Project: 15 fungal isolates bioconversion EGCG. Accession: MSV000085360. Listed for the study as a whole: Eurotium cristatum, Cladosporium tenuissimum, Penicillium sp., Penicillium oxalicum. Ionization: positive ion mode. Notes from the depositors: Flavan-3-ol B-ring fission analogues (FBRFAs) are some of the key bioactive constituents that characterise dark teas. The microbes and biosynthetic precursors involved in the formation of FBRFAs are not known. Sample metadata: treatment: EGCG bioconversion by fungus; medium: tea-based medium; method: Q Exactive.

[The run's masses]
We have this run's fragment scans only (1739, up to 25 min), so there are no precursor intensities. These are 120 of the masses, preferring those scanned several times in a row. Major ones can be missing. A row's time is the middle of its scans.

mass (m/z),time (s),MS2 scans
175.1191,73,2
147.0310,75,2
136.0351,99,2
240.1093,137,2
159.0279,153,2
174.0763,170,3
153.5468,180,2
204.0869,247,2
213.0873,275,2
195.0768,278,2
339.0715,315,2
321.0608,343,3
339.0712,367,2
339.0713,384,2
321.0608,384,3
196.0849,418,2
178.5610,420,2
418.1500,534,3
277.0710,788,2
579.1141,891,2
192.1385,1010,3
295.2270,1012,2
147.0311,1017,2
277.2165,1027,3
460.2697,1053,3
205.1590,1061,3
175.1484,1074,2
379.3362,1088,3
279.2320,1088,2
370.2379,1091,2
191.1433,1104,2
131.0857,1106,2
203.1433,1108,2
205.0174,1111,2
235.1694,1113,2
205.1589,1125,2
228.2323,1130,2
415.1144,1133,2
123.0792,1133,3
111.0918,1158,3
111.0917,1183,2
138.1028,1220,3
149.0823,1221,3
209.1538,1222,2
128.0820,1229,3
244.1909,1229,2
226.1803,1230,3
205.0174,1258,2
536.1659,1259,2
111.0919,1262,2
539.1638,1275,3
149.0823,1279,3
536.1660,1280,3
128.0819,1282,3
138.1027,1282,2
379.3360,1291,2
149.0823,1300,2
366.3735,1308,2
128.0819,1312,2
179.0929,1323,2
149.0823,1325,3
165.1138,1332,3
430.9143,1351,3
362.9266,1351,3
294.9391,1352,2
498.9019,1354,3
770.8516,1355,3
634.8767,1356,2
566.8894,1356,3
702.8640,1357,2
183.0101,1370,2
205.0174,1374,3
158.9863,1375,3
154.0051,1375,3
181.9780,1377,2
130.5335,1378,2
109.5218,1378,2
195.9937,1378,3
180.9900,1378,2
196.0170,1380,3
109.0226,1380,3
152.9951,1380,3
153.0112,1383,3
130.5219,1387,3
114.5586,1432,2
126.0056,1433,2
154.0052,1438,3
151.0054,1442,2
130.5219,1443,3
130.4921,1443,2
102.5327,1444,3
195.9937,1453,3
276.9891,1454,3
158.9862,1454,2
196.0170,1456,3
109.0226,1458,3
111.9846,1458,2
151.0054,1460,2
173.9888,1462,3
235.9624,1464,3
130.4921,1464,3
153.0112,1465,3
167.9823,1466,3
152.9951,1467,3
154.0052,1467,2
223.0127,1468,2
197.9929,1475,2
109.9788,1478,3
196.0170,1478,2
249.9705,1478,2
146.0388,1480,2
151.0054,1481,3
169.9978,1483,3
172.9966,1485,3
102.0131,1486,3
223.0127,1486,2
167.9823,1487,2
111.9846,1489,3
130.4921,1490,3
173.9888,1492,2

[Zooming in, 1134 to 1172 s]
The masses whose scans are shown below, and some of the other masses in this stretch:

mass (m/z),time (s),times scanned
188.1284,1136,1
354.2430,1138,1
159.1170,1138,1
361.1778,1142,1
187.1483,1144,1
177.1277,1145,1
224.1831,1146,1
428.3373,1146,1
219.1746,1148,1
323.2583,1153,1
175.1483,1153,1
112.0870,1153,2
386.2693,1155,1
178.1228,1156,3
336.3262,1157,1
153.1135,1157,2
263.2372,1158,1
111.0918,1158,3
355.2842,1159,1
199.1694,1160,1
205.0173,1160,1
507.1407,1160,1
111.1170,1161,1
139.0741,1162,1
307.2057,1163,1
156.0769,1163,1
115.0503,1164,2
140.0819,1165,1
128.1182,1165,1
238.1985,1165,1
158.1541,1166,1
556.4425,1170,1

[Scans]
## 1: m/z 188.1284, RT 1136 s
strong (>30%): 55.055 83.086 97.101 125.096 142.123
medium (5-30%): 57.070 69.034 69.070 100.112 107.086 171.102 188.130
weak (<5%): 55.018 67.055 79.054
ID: Level 3: related to the [M+H]+ ion of Azelaic acid, O=C(O)CCCCCCCC(=O)O, with +HN -O (-0.9840 Da). That gives C9H17NO3 ([M+H]+). Probably O replaced by NH (such as acid to amide); the site is not known. The link is tentative.

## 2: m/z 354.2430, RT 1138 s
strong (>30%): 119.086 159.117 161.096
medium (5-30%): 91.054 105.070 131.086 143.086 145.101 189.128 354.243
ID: Likely formula C23H28O2 ([M+NH4]+, ion C23H32NO2+). Confidence 0.72.

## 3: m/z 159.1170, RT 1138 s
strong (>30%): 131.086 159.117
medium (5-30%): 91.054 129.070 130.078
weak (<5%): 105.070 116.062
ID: Ion formula C12H15+; adduct and structure open. Confidence 0.99.

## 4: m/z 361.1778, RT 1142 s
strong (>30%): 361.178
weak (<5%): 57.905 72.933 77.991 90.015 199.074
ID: Tentative formulas, best first: C17H30O6P+ 0.12. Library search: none.

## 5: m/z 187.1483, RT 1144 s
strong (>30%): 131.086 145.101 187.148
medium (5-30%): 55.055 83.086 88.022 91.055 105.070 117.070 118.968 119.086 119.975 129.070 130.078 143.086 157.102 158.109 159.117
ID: Ion formula C14H19+; adduct and structure open. Confidence 1.00.

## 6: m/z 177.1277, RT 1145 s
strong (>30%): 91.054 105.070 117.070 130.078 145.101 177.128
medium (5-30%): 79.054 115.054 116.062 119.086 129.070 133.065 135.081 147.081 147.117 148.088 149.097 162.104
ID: Ion formula C12H17O+; adduct and structure open. Confidence 1.00.

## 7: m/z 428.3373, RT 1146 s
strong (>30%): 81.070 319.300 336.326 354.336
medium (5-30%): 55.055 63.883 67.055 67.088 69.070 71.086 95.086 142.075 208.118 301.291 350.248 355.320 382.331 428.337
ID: Ion formula C24H46NO5+; adduct and structure open. Confidence 0.93.

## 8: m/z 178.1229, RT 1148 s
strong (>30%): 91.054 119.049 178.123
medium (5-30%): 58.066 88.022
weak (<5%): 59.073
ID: Ion formula C11H16NO+; adduct and structure open. Confidence 1.00.
Structure candidates for C11H16NO [M]+, most likely first: 0.45 trimethyl(phenacyl)azanium, C[N+](C)(C)CC(=O)c1ccccc1; 0.07 (4-formylphenyl)methyl-trimethylazanium, C[N+](C)(C)Cc1ccc(C=O)cc1; 0.04 trimethyl-(2-oxo-1-phenylethyl)azanium, C[N+](C)(C)C(C=O)c1ccccc1; 0.44 none of these

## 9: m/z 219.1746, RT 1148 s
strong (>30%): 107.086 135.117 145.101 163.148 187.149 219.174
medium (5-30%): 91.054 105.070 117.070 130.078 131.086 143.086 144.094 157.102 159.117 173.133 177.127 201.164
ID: Ion formula C15H23O+; adduct and structure open. Confidence 1.00.

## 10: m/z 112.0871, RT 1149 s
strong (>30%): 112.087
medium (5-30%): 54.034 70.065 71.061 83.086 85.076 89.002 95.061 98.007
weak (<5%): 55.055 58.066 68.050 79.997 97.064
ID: Ion formula C5H10N3+; adduct and structure open. Confidence 1.00. Likely class: Azoles.

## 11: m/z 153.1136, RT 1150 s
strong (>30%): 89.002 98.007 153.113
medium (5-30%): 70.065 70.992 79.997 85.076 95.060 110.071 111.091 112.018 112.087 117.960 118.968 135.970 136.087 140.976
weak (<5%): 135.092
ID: Ion formula C7H13N4+; adduct and structure open. This ion alone may not settle the call. Some main peaks are unassigned, so the spectrum may be mixed.

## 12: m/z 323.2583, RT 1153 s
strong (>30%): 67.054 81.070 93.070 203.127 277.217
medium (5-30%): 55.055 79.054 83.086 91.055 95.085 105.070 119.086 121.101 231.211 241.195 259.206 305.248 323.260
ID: Ion formula C20H35O3+; adduct and structure open. Confidence 0.99.

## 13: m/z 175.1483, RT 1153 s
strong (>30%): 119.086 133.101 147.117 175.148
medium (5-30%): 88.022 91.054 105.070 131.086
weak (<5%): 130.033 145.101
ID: Ion formula C13H19+; adduct and structure open. Confidence 1.00.

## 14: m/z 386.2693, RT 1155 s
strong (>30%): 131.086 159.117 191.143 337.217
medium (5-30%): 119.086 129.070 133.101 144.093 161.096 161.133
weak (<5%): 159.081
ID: Likely formula C24H32O3 ([M+NH4]+, ion C24H36NO3+). Confidence 0.95.

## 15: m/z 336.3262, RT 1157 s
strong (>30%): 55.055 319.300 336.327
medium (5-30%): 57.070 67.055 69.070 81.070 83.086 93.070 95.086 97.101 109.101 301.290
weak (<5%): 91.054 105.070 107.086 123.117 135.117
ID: Ion formula C22H42NO+; adduct and structure open. Confidence 0.99.

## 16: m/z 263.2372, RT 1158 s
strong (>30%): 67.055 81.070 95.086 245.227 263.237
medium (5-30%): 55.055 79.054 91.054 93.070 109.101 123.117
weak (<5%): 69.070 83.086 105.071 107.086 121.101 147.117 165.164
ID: Ion formula C18H31O+; adduct and structure open. Confidence 1.00. Likely class: Fatty Acyls.

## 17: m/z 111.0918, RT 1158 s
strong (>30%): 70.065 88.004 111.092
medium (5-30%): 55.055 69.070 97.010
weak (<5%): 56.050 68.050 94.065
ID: Best ion formula, uncertain: C6H11N2+. Confidence 0.59.

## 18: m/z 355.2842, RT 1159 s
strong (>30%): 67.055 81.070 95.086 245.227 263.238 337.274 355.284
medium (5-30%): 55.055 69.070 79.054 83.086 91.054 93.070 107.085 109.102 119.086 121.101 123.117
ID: Tentative: MG 18:2 (C21H38O4, [M+H]+). Double-bond position and branching are not determined.

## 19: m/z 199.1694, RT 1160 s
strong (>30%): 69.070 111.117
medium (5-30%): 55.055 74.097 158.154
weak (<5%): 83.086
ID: Ion formula C12H23O2+; adduct and structure open. Confidence 1.00.
Structure candidates for C12H24O3 [M+H-H2O]+, most likely first: 0.16 CC(C)C(=O)OCC(C)(C)C(O)C(C)C; 0.84 none of these

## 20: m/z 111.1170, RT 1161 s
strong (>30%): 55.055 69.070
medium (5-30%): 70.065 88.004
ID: Ion formula C8H15+; adduct and structure open. Confidence 1.00.

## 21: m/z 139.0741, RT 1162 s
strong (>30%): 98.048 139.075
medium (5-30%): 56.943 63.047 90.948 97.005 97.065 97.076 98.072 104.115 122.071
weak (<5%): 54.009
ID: Fragments with one fitting formula: 122.071 C6H8N3+, 98.072 C4H8N3+, 97.076 C5H9N2+, 97.065 C6H9O+. No formula scored well. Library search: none.

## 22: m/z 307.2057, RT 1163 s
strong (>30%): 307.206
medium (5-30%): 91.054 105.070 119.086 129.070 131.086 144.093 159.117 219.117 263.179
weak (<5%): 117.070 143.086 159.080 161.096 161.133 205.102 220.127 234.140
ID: Ion formula C22H27O+; adduct and structure open. Confidence 0.96.

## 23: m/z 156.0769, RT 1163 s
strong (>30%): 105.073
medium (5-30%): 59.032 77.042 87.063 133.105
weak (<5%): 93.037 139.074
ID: Best ion formula, uncertain: C6H10N3O2+. This ion alone may not settle the call. Some main peaks are unassigned, so the spectrum may be mixed.

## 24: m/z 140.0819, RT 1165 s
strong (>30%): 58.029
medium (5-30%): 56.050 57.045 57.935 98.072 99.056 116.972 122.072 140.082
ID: Ion formula C6H10N3O+; adduct and structure open. Confidence 1.00.

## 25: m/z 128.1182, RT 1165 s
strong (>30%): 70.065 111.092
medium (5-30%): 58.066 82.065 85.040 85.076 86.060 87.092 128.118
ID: Likely formula C6H13N3 ([M+H]+, ion C6H14N3+). Confidence 0.91.
Structure candidates for C6H13N3 [M+H]+, most likely first: 0.23 2-(2-methyl-4,5-dihydroimidazol-1-yl)ethanamine, CC1=NCCN1CCN; 0.06 (2-methyl-1,4,5,6-tetrahydropyrimidin-6-yl)methanamine, CC1=NCCC(CN)N1; 0.04 2,6-dimethyl-1,4,5,6-tetrahydropyrimidin-4-amine, CC1=NC(N)CC(C)N1; 0.67 none of these

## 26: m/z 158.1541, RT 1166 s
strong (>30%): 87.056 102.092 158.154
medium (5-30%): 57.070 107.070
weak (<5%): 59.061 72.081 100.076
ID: Neutral losses: C4H8 to 102.092. Likely formula C9H19NO ([M+H]+, ion C9H20NO+).

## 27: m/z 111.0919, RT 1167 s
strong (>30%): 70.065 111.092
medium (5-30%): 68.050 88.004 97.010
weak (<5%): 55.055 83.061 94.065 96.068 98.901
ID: Ion formula C6H11N2+; adduct and structure open. Confidence 1.00.

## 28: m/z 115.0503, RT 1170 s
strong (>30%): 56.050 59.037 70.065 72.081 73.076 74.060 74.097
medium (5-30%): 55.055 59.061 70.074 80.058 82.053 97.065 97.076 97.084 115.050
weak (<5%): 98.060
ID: Best ion formula, uncertain: C4H7N2O2+.

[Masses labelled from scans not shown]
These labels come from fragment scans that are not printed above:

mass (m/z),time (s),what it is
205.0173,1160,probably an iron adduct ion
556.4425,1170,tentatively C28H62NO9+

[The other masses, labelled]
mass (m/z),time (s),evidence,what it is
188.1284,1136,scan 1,probably C9H17NO3 [M+H]+
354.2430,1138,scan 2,probably C23H28O2 [M+NH4]+
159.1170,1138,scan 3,C12H15+
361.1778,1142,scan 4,not assigned
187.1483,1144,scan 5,C14H19+
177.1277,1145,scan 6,C12H17O+
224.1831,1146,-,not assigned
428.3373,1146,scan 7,C24H46NO5+
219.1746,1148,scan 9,C15H23O+
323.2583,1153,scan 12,C20H35O3+
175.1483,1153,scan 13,C13H19+
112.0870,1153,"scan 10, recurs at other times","C5H10N3+ (perhaps background, or a peak's tail)"
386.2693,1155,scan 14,probably C24H32O3 [M+NH4]+
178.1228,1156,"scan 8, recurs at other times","C11H16NO+ (perhaps background, or a peak's tail)"
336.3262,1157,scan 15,C22H42NO+
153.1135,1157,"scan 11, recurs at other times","probably C7H13N4+ (the spectrum may be mixed) (perhaps background, or a peak's tail)"
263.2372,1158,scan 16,C18H31O+
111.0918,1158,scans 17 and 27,tentatively C6H11N2+
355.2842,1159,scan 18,"tentatively MG 18:2 or an isomer, C21H38O4 [M+H]+"
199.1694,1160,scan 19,C12H23O2+
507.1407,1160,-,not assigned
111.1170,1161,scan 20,C8H15+
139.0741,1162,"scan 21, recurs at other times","not assigned (perhaps background, or a peak's tail)"
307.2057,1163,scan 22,C22H27O+
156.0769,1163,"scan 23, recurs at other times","tentatively C6H10N3O2+ (the spectrum may be mixed) (perhaps background, or a peak's tail)"
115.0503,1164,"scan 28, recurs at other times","tentatively C4H7N2O2+ (perhaps background, or a peak's tail)"
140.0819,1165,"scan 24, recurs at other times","C6H10N3O+ (perhaps background, or a peak's tail)"
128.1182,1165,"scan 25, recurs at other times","probably C6H13N3 [M+H]+ (perhaps background, or a peak's tail)"
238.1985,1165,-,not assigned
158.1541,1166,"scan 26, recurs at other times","probably C9H19NO [M+H]+ (perhaps background, or a peak's tail)"